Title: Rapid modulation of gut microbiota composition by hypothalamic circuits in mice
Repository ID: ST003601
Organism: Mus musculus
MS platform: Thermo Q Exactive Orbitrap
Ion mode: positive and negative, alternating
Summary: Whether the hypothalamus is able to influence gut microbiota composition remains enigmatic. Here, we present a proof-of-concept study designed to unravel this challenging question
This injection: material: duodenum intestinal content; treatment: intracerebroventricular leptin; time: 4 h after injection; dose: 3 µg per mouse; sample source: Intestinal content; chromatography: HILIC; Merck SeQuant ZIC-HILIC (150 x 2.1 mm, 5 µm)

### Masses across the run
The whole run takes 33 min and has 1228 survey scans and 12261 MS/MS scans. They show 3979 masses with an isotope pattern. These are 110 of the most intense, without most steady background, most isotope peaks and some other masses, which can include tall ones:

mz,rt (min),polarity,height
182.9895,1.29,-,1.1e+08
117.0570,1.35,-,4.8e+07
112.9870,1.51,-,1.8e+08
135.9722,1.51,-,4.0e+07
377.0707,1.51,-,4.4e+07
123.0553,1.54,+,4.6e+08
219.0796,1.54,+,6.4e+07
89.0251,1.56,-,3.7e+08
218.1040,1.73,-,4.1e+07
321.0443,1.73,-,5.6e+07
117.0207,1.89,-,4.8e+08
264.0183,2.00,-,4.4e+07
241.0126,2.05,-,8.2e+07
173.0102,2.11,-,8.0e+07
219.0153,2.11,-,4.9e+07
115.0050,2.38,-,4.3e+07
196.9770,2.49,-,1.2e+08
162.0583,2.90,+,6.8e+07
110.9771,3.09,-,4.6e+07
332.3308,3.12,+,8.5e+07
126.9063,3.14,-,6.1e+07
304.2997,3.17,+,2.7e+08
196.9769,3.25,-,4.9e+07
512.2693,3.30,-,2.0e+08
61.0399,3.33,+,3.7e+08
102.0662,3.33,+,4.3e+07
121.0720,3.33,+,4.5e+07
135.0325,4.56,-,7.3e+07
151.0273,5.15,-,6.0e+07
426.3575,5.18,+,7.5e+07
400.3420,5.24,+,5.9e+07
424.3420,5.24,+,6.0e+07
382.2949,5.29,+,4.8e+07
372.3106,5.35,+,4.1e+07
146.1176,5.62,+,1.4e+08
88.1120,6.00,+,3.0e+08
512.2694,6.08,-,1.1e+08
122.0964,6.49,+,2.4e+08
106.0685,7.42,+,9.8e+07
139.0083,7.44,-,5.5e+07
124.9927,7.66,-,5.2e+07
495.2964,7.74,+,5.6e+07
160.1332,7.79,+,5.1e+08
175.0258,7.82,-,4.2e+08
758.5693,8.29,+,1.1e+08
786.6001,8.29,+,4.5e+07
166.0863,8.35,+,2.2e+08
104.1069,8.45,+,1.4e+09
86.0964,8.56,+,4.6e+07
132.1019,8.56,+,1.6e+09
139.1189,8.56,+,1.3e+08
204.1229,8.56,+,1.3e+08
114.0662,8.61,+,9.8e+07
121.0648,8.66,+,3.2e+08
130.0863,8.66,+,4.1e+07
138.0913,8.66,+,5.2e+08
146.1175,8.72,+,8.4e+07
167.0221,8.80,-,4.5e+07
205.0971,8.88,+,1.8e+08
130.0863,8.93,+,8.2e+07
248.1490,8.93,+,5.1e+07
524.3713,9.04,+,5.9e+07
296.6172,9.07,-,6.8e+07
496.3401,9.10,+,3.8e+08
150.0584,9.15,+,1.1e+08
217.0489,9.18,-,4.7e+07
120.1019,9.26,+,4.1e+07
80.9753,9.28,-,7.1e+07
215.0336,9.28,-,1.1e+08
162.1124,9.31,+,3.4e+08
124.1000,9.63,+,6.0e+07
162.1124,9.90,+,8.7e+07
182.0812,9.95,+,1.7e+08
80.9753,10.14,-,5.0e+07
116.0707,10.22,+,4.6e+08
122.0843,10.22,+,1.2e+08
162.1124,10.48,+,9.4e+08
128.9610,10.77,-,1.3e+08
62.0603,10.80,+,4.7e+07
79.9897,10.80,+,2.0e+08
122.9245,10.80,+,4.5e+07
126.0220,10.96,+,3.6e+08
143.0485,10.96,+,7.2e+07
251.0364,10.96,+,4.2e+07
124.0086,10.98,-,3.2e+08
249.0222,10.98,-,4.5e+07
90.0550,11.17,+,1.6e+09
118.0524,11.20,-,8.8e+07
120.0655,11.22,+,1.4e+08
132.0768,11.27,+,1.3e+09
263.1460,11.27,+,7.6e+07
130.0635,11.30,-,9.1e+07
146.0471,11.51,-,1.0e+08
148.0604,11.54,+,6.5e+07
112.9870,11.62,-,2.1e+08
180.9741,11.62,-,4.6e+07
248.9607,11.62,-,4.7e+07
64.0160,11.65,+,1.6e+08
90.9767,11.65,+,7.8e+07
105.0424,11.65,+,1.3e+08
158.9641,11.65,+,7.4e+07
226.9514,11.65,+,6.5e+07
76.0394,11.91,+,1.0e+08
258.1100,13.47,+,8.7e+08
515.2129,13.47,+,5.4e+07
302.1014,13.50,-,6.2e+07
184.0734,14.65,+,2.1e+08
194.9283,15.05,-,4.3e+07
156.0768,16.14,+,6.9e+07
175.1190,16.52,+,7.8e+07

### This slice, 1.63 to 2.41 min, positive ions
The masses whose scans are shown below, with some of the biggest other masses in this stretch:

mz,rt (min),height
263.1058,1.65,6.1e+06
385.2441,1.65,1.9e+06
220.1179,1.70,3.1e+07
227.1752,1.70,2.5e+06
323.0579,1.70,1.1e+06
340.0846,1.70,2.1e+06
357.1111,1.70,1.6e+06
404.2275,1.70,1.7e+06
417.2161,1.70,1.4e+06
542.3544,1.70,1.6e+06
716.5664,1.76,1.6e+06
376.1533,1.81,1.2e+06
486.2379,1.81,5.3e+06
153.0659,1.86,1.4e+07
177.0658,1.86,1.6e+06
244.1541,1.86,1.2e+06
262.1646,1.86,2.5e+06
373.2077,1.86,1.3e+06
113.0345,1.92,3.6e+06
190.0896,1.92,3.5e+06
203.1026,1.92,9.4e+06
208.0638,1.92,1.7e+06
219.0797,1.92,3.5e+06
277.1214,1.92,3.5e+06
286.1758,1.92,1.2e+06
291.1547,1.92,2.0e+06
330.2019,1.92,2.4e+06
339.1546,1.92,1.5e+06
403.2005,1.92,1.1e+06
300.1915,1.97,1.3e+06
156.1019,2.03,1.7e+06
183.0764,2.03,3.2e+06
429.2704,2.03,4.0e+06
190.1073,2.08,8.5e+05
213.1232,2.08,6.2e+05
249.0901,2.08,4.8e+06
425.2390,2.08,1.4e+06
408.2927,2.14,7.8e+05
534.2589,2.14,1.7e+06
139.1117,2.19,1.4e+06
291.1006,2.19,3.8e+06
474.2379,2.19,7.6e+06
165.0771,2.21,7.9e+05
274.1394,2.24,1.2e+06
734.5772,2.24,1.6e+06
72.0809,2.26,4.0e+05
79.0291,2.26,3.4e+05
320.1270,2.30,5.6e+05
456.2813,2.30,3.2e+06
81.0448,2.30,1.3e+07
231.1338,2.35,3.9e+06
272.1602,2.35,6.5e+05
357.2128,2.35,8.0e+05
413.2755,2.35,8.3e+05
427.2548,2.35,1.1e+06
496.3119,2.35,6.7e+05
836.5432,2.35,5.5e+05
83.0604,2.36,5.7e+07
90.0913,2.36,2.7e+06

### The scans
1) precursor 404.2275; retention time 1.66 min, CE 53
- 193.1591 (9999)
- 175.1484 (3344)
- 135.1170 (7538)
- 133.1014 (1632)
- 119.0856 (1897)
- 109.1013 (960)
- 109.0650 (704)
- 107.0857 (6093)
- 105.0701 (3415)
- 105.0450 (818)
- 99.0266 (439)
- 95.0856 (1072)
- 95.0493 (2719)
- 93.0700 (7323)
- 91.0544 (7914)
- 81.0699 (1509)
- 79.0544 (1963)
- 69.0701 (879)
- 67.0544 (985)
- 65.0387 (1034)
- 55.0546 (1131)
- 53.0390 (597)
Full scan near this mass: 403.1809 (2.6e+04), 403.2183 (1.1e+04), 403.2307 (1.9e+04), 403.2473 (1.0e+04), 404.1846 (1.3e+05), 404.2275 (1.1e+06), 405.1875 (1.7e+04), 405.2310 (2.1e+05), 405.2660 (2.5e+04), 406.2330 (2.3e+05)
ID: Ion C19H34NO8+, likely [M+NH4]+ of C19H30O8; structure open. (p = 0.94).
Peak assignments: 193.1591: C13H21O+; 175.1484: C13H19+; 135.1170: C10H15+; 133.1014: C10H13+; 119.0856: C9H11+; 109.1013: C8H13+; 109.0650: C7H9O+; 107.0857: C8H11+; 105.0701: C8H9+; 95.0856: C7H11+; 95.0493: C6H7O+; 93.0700: C7H9+; 91.0544: C7H7+; 81.0699: C6H9+; 79.0544: C6H7+; 69.0701: C5H9+; 67.0544: C5H7+; 65.0387: C5H5+; 55.0546: C4H7+; 53.0390: C4H5+

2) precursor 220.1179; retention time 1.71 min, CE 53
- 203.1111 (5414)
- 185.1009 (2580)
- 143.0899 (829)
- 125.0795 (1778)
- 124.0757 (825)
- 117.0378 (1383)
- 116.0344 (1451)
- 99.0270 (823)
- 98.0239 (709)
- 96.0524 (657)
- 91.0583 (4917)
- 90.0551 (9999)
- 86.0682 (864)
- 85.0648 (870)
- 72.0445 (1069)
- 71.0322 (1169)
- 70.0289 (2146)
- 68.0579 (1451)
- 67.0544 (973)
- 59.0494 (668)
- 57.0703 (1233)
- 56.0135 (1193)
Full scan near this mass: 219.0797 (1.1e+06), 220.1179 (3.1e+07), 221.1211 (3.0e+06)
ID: [M+H]+ of C9H17NO5, probably pantothenic acid, CC(C)(CO)C(O)C(=O)NCCC(=O)O.

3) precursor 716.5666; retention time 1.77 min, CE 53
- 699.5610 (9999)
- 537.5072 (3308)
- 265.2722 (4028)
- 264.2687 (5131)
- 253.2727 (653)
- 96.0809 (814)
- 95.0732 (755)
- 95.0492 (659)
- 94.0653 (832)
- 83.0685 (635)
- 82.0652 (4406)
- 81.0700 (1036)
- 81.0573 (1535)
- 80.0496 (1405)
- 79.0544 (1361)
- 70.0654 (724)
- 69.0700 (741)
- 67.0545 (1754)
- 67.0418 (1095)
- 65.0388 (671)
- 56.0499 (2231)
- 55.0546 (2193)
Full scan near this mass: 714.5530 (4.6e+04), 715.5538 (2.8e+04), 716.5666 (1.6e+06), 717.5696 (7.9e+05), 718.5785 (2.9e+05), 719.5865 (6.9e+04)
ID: Ion formula probably C40H78NO9+. (p = 0.84). Class: Sphingolipids.
Peak assignments: 264.2687: C18H34N+; 96.0809: C6H10N+; 95.0492: C6H7O+; 94.0653: C6H8N+; 82.0652: C5H8N+; 81.0700: C6H9+; 80.0496: C5H6N+; 79.0544: C6H7+; 70.0654: C4H8N+; 69.0700: C5H9+; 67.0545: C5H7+; 65.0388: C5H5+; 56.0499: C3H6N+; 55.0546: C4H7+

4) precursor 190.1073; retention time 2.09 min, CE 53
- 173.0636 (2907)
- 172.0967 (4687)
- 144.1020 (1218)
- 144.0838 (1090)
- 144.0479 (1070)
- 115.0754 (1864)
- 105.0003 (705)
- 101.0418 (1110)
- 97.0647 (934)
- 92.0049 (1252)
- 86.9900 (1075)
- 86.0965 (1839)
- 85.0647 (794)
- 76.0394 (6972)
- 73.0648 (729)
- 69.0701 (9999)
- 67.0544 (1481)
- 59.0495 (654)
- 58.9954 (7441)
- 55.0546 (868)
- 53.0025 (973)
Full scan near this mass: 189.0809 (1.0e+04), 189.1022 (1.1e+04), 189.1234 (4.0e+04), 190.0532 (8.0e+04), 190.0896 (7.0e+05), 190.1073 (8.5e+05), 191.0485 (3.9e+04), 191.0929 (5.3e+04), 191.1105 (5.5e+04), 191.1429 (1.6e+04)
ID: Composition C8H16NO4+; not identified further. (p = 1.00).
Peak assignments: 172.0967: C8H14NO3+ loss of H2O; 144.1020: C7H14NO2+ loss of CH2O2; 115.0754: C6H11O2+ loss of C2H5NO2; 97.0647: C6H9O+ loss of C2H7NO3; 86.0965: C5H12N+; 85.0647: C5H9O+; 76.0394: C2H6NO2+; 73.0648: C4H9O+; 69.0701: C5H9+; 67.0544: C5H7+; 59.0495: C3H7O+; 55.0546: C4H7+; 53.0025: C3HO+

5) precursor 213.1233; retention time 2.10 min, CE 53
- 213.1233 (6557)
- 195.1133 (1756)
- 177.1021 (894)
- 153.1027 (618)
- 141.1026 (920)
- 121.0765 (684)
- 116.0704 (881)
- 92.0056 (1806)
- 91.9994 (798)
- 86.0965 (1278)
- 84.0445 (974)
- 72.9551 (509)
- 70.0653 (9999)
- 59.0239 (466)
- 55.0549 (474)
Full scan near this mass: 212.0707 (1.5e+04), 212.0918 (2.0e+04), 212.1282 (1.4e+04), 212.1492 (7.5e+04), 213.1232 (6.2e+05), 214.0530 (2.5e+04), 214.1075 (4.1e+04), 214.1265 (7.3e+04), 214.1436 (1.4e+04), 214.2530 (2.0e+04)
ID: Composition C10H17N2O3+; not identified further. (p = 0.97).
Peak assignments: 213.1233: C10H17N2O3+ precursor; 195.1133: C10H15N2O2+ loss of H2O; 177.1021: C10H13N2O+ loss of 2 H2O; 153.1027: C8H13N2O+ loss of C2H4O2; 141.1026: C7H13N2O+ loss of C3H4O2; 121.0765: C7H9N2+ loss of C3H8O3; 116.0704: C5H10NO2+ loss of C5H7NO; 86.0965: C5H12N+; 84.0445: C4H6NO+; 70.0653: C4H8N+; 55.0549: C4H7+

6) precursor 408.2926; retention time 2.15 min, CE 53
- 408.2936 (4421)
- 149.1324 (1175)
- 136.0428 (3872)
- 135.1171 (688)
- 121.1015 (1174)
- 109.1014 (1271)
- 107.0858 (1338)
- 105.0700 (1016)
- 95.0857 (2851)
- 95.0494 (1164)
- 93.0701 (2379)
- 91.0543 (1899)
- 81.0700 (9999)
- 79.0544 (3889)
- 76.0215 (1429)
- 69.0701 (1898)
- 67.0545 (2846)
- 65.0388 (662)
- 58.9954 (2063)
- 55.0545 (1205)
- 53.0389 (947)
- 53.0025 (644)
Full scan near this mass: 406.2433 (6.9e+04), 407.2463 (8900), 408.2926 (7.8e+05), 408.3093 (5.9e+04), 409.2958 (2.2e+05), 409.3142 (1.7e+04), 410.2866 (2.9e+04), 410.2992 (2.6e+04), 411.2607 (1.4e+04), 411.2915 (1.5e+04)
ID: Ion C24H42NO2S+, likely [M+H]+ of C24H41NO2S; structure open. (p = 0.90).
Peak assignments: 408.2936: C24H42NO2S+ precursor; 149.1324: C11H17+; 136.0428: C4H10NO2S+; 135.1171: C10H15+; 121.1015: C9H13+; 109.1014: C8H13+; 107.0858: C8H11+; 105.0700: C8H9+; 95.0857: C7H11+; 95.0494: C6H7O+; 93.0701: C7H9+; 91.0543: C7H7+; 81.0700: C6H9+; 79.0544: C6H7+; 76.0215: C2H6NS+; 69.0701: C5H9+; 67.0545: C5H7+; 65.0388: C5H5+; 58.9954: C2H3S+; 55.0545: C4H7+; 53.0389: C4H5+; 53.0025: C3HO+
Possible structures for C24H41NO2S [M+H]+ (probability): 35% COC(=O)C(N)CSCC=C(C)CCC=C(C)CCC=C(C)CCC=C(C)C; 4% COC(=O)C(CS)NCC=C(C)CCC=C(C)CCC=C(C)CCC=C(C)C; 3% COC(=O)C(N)CSC(C=C(C)CCC=C(C)C)CC=C(C)CCC=C(C)C; 58% other

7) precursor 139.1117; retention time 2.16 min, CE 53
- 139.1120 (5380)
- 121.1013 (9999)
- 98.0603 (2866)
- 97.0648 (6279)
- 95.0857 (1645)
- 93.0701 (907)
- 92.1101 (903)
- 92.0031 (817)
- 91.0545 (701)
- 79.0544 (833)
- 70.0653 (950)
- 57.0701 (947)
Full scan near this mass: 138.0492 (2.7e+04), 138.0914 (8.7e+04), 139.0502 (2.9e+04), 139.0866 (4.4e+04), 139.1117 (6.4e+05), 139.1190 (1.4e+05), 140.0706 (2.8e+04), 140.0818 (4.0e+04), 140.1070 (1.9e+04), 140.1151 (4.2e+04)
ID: Composition C9H15O+; not identified further. (p = 1.00).
Peak assignments: 139.1120: C9H15O+ precursor; 121.1013: C9H13+ loss of H2O; 97.0648: C6H9O+ loss of C3H6; 95.0857: C7H11+ loss of C2H4O; 93.0701: C7H9+ loss of C2H6O; 91.0545: C7H7+; 79.0544: C6H7+ loss of C3H8O; 57.0701: C4H9+ loss of C5H6O

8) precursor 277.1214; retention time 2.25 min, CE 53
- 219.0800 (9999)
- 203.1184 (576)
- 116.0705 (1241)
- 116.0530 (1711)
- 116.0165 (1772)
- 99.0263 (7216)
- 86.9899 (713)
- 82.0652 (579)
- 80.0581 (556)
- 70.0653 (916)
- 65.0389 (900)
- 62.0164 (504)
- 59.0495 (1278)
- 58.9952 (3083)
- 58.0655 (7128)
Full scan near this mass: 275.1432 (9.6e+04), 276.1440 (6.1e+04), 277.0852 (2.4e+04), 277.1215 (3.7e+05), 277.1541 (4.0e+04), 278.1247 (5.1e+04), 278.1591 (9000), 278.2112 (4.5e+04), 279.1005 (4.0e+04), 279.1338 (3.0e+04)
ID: C11H21N2O4S+ fits the precursor's mass; [M+H]+ of C11H20N2O4S. Structure not assigned.
Peak assignments: 219.0800: C8H15N2O3S+ loss of C3H6O; 116.0705: C5H10NO2+; 116.0530: C5H10NS+; 116.0165: C4H6NOS+; 99.0263: C5H7S+; 86.9899: C3H3OS+; 82.0652: C5H8N+; 70.0653: C4H8N+; 65.0389: C5H5+; 59.0495: C3H7O+; 58.9952: C2H3S+; 58.0655: C3H8N+

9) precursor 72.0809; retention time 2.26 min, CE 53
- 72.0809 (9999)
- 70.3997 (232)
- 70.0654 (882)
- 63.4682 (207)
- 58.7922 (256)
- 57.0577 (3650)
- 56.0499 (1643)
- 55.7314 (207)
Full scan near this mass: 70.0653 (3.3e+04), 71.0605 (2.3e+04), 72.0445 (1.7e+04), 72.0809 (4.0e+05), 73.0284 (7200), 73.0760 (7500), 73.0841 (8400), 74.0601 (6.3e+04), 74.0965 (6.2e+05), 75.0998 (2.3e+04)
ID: Composition C4H10N+; not identified further. (p = 1.00).
Peak assignments: 72.0809: C4H10N+ precursor; 56.0499: C3H6N+ loss of CH4

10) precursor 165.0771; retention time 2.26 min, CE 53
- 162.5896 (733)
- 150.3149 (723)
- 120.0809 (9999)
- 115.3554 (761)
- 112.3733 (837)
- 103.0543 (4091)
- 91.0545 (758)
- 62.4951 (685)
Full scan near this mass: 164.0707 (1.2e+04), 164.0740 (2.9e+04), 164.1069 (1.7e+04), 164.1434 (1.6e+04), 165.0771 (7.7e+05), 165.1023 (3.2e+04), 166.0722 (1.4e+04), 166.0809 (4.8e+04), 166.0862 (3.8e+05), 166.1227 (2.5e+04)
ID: Composition C7H9N4O+; not identified further. This scan alone may not settle the call. Some main peaks are unassigned, so the spectrum may be mixed.

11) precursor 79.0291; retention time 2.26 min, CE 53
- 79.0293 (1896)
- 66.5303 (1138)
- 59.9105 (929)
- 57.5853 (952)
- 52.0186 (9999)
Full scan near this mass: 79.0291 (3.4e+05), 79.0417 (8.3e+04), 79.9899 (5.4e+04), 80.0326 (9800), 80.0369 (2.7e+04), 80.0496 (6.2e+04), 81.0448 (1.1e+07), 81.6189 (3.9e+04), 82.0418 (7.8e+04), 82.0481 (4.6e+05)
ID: Ion C4H3N2+, likely [M+H]+ of C4H2N2; structure open. This scan alone may not settle the call. (p = 0.78).
Peak assignments: 79.0293: C4H3N2+ precursor; 52.0186: C3H2N+ loss of HCN

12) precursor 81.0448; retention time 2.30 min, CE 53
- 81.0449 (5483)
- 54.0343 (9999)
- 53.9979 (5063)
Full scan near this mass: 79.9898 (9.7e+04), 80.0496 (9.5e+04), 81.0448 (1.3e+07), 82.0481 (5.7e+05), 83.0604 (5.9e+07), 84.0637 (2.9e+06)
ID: Ion C4H5N2+, likely [M+H]+ of C4H4N2; structure open. (p = 0.88).
Peak assignments: 81.0449: C4H5N2+ precursor; 54.0343: C3H4N+ loss of HCN
Possible structures for C4H4N2 [M+H]+ (probability): 29% Pyrimidine, c1cncnc1; 7% Pyridazine, c1ccnnc1; 7% Pyrazine, c1cnccn1; 57% other

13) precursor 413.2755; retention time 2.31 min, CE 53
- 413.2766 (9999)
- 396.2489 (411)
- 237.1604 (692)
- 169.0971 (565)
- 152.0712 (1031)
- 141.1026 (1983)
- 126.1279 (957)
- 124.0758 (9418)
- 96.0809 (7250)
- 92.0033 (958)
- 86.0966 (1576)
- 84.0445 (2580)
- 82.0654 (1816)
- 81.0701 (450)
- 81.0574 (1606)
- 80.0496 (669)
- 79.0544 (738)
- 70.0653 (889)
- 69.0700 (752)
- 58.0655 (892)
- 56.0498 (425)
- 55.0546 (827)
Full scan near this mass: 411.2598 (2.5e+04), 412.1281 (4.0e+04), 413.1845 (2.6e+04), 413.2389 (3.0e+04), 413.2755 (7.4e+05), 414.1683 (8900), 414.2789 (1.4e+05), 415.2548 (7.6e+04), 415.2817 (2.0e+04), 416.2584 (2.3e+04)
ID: Formula C20H36N4O5 ([M+H]+), rings plus double bonds: 5. No structure assigned.
Peak assignments: 413.2766: C20H37N4O5+ precursor; 396.2489: C20H34N3O5+ loss of NH3; 237.1604: C13H21N2O2+; 169.0971: C8H13N2O2+; 152.0712: C8H10NO2+; 141.1026: C7H13N2O+; 126.1279: C8H16N+; 124.0758: C7H10NO+; 96.0809: C6H10N+; 86.0966: C5H12N+; 84.0445: C4H6NO+; 82.0654: C5H8N+; 81.0701: C6H9+; 80.0496: C5H6N+; 79.0544: C6H7+; 70.0653: C4H8N+; 69.0700: C5H9+; 58.0655: C3H8N+; 56.0498: C3H6N+; 55.0546: C4H7+

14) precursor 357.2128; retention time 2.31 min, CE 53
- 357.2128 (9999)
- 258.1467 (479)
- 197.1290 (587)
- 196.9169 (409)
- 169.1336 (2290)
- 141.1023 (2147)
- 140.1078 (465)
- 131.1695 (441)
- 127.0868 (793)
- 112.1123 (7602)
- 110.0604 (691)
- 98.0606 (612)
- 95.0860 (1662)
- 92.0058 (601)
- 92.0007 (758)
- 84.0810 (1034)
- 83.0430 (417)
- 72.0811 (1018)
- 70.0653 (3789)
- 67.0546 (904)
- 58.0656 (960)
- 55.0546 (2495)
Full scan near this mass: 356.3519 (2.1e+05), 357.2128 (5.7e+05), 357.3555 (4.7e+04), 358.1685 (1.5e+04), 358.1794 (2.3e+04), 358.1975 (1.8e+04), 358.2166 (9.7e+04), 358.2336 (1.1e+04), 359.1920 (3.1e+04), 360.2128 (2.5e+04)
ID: Ion formula probably C16H29N4O5+. The call may need more than this one scan. (p = 0.55).
Peak assignments: 357.2128: C16H29N4O5+ precursor; 197.1290: C10H17N2O2+; 169.1336: C9H17N2O+; 141.1023: C7H13N2O+; 140.1078: C8H14NO+; 127.0868: C6H11N2O+; 112.1123: C7H14N+; 110.0604: C6H8NO+; 98.0606: C5H8NO+; 95.0860: C7H11+; 84.0810: C5H10N+; 72.0811: C4H10N+; 70.0653: C4H8N+; 67.0546: C5H7+; 58.0656: C3H8N+; 55.0546: C4H7+

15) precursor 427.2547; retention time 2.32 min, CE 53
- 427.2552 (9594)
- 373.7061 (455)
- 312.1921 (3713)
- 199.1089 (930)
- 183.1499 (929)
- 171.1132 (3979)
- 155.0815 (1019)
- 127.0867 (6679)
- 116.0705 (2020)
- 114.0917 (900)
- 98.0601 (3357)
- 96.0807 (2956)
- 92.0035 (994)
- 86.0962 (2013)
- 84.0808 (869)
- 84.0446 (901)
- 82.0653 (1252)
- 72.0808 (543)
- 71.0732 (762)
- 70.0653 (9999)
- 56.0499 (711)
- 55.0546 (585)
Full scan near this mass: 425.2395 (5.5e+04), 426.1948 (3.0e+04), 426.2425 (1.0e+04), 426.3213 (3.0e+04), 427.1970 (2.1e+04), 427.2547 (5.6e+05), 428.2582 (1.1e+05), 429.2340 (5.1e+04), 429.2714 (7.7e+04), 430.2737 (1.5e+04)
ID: Ion formula probably C20H35N4O6+. (p = 0.57).
Peak assignments: 427.2552: C20H35N4O6+ precursor; 312.1921: C15H26N3O4+; 199.1089: C9H15N2O3+; 183.1499: C10H19N2O+; 171.1132: C8H15N2O2+; 155.0815: C7H11N2O2+; 127.0867: C6H11N2O+; 116.0705: C5H10NO2+; 114.0917: C6H12NO+; 98.0601: C5H8NO+; 96.0807: C6H10N+; 86.0962: C5H12N+; 84.0808: C5H10N+; 84.0446: C4H6NO+; 82.0653: C5H8N+; 72.0808: C4H10N+; 70.0653: C4H8N+; 56.0499: C3H6N+; 55.0546: C4H7+
Possible structures for C20H34N4O6 [M+H]+ (probability): 6% CC(C)CC(NC(=O)C1CCCN1C(=O)C(N)C(C)O)C(=O)N1CCCC1C(=O)O (in silico); 5% CCC(C)C(NC(=O)C1CCCN1C(=O)C(N)C(C)O)C(=O)N1CCCC1C(=O)O (in silico); 89% other

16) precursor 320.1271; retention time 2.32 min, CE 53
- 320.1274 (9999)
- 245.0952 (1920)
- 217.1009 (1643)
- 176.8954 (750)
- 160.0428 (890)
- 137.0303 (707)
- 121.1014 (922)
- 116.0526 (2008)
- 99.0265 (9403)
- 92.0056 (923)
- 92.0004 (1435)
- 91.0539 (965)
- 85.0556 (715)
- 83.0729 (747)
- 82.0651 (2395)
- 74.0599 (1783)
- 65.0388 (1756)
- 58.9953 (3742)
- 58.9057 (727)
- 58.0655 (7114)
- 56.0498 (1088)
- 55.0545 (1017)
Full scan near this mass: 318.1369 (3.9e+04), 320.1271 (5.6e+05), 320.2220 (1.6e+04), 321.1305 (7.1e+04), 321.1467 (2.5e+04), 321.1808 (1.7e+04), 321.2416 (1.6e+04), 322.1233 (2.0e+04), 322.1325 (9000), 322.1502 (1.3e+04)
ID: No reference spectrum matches. Tentative formulas, best first: C12H22N3O5S+, score 0.61. The first would be C12H21N3O5S as [M+H]+. Under C12H22N3O5S+: fragment formulas: 245.0952 C10H17N2O3S+, 217.1009 C9H17N2O2S+, 160.0428 C6H10NO2S+, 121.1014 C9H13+, 116.0526 C5H10NS+, 99.0265 C5H7S+, 91.0539 C7H7+, 82.0651 C5H8N+, 74.0599 C3H8NO+, 65.0388 C5H5+, 58.9953 C2H3S+, 58.0655 C3H8N+, 56.0498 C3H6N+, 55.0545 C4H7+. Mass differences fit C2H5NO2 to 245.0952.

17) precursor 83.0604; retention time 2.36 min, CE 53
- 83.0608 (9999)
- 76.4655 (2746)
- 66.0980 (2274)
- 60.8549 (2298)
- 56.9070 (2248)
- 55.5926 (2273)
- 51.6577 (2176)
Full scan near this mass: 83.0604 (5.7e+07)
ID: Composition C4H7N2+; not identified further. This scan alone may not settle the call. Some main peaks are unassigned, so the spectrum may be mixed.

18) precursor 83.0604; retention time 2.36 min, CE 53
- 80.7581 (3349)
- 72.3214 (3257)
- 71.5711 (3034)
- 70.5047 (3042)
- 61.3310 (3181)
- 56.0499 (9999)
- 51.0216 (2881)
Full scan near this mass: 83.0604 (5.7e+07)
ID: Composition C4H7N2+; not identified further. This scan alone may not settle the call. Some main peaks are unassigned, so the spectrum may be mixed.

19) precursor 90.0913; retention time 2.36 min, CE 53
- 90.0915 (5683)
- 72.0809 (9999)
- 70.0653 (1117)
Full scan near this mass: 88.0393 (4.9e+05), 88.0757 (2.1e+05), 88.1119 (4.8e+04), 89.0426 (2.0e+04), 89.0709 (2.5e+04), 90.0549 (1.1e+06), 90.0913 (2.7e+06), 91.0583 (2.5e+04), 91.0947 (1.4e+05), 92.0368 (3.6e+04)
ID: [M+H]+ of C4H11NO, probably Dimethylethanolamine, CN(C)CCO. (p = 0.77). Class: Organonitrogen compounds.
Peak assignments: 90.0915: C4H12NO+ precursor; 72.0809: C4H10N+ loss of H2O
Possible structures for C4H11NO [M+H]+ (probability): 77% Dimethylethanolamine, CN(C)CCO; 23% other

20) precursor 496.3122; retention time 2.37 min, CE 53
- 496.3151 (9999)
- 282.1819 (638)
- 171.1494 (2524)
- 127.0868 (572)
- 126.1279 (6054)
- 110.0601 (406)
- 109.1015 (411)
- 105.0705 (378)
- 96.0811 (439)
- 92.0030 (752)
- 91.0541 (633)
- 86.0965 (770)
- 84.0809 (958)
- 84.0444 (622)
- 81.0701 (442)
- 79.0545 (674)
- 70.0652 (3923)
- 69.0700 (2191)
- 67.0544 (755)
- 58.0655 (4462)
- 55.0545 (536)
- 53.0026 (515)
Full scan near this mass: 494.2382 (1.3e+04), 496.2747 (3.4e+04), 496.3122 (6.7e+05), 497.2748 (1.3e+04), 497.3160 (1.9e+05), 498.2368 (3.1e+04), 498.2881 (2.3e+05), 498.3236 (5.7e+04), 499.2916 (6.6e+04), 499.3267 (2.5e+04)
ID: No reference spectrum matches. Formula: undetermined. Fragments with one fitting formula: 171.1494 C9H19N2O+, 127.0868 C6H11N2O+, 126.1279 C8H16N+, 110.0601 C6H8NO+, 109.1015 C8H13+, 96.0811 C6H10N+, 91.0541 C7H7+, 86.0965 C5H12N+, 84.0809 C5H10N+, 84.0444 C4H6NO+, 81.0701 C6H9+, 79.0545 C6H7+, 70.0652 C4H8N+, 69.0700 C5H9+, 67.0544 C5H7+, 58.0655 C3H8N+, 55.0545 C4H7+.

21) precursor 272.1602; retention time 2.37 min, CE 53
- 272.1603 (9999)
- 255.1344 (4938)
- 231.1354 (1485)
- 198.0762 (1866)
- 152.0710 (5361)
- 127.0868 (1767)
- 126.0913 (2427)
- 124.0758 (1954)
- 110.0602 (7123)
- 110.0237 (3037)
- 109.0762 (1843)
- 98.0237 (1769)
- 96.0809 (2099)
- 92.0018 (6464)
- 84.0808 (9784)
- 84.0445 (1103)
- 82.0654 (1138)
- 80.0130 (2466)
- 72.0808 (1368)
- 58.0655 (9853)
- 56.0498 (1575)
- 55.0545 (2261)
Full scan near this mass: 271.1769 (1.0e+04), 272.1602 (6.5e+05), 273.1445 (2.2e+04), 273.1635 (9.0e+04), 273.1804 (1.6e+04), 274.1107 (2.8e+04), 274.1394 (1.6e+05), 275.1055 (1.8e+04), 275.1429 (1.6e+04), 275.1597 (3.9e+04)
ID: Ion formula probably C12H22N3O4+. (p = 0.76).
Peak assignments: 272.1603: C12H22N3O4+ precursor; 255.1344: C12H19N2O4+ loss of NH3; 198.0762: C9H12NO4+ loss of C3H10N2; 152.0710: C8H10NO2+; 127.0868: C6H11N2O+; 126.0913: C7H12NO+; 124.0758: C7H10NO+; 110.0602: C6H8NO+; 110.0237: C5H4NO2+; 109.0762: C6H9N2+; 98.0237: C4H4NO2+; 96.0809: C6H10N+; 84.0808: C5H10N+; 84.0445: C4H6NO+; 82.0654: C5H8N+; 80.0130: C4H2NO+; 72.0808: C4H10N+; 58.0655: C3H8N+; 56.0498: C3H6N+; 55.0545: C4H7+

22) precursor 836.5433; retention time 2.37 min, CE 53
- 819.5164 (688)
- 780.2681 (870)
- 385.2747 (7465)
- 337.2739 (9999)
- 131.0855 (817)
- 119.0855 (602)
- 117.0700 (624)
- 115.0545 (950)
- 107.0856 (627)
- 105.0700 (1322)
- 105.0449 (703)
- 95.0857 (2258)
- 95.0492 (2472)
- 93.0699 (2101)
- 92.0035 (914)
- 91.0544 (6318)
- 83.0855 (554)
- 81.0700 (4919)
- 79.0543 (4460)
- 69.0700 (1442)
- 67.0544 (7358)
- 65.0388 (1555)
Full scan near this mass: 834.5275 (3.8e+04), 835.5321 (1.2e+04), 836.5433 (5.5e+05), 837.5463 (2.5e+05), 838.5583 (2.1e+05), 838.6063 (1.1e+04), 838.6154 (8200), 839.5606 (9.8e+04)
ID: Ion formula probably C46H79NO10P+.
Peak assignments: 819.5164: C46H76O10P+ loss of NH3; 385.2747: C25H37O3+; 337.2739: C21H37O3+; 131.0855: C10H11+; 119.0855: C9H11+; 117.0700: C9H9+; 115.0545: C9H7+; 107.0856: C8H11+; 105.0700: C8H9+; 95.0857: C7H11+; 95.0492: C6H7O+; 93.0699: C7H9+; 91.0544: C7H7+; 83.0855: C6H11+; 81.0700: C6H9+; 79.0543: C6H7+; 69.0700: C5H9+; 67.0544: C5H7+; 65.0388: C5H5+

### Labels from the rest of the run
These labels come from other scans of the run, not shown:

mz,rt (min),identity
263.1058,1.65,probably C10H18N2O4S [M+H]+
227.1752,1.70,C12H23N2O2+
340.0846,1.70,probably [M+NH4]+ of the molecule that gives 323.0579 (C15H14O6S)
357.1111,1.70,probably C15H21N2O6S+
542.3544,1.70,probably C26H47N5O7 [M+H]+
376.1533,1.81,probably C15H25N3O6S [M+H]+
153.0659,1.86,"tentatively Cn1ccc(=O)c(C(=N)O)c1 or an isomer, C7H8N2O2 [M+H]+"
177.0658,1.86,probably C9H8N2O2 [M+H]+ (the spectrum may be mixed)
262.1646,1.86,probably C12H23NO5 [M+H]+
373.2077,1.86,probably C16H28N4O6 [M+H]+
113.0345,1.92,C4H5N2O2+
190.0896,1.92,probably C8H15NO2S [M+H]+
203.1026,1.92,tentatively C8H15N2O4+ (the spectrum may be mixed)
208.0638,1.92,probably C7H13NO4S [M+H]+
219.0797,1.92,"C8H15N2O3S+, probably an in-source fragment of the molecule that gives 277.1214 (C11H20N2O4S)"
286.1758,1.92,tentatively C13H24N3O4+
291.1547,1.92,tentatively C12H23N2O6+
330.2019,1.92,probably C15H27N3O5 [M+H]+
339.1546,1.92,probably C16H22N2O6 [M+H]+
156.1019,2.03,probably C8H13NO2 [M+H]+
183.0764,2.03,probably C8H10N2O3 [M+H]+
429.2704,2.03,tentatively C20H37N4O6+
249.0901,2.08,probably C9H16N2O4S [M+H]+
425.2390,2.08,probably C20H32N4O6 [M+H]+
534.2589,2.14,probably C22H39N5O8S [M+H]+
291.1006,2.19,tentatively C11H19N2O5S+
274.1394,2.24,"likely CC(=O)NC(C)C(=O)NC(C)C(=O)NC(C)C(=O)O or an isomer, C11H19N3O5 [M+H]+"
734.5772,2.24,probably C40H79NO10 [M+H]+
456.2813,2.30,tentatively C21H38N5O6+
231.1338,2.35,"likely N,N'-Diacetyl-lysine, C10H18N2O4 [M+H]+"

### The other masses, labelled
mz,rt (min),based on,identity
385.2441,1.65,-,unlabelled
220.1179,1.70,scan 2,"likely pantothenic acid, C9H17NO5 [M+H]+"
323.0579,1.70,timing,probably [M+H-NH3]+ of the molecule that gives 357.1111 (C15H17NO6S)
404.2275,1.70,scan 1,probably C19H30O8 [M+NH4]+
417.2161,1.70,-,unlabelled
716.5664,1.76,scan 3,tentatively C40H78NO9+
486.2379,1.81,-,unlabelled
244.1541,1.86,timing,probably [M+H-H2O]+ of the molecule that gives 262.1646 (C12H23NO5)
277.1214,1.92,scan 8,probably C11H20N2O4S [M+H]+
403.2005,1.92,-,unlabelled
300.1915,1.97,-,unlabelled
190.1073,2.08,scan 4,C8H16NO4+
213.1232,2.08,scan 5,C10H17N2O3+
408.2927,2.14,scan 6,probably C24H41NO2S [M+H]+
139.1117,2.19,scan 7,C9H15O+
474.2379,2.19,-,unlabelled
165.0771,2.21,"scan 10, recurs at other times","probably C7H9N4O+ (the spectrum may be mixed) (perhaps background, or a peak's tail)"
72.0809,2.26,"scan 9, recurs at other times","C4H10N+ (perhaps background, or a peak's tail)"
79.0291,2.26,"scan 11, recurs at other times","probably C4H2N2 [M+H]+ (perhaps background, or a peak's tail)"
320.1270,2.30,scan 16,unlabelled
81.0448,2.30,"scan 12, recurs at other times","probably C4H4N2 [M+H]+ (perhaps background, or a peak's tail)"
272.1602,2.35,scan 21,tentatively C12H22N3O4+
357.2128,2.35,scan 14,tentatively C16H29N4O5+
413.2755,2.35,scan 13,probably C20H36N4O5 [M+H]+
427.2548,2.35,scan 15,tentatively C20H35N4O6+
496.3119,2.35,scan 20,unlabelled
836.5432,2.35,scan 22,tentatively C46H79NO10P+
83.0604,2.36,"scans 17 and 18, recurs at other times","probably C4H7N2+ (the spectrum may be mixed) (perhaps background, or a peak's tail)"
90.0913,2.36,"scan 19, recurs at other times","likely Dimethylethanolamine, C4H11NO [M+H]+ (perhaps background, or a peak's tail)"

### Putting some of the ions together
- At 1.70 min, 2 masses probably come from one molecule, C15H17NO6S: 357.1111 [M+NH4]+ and 323.0579 [M+H-NH3]+.
- At 1.86 min, 2 masses probably come from one molecule, C12H23NO5: 262.1646 [M+H]+ and 244.1541 [M+H-H2O]+.
- At 1.92 min, 2 masses probably come from one molecule, C11H20N2O4S: 277.1214 [M+H]+ and 219.0797 fragment.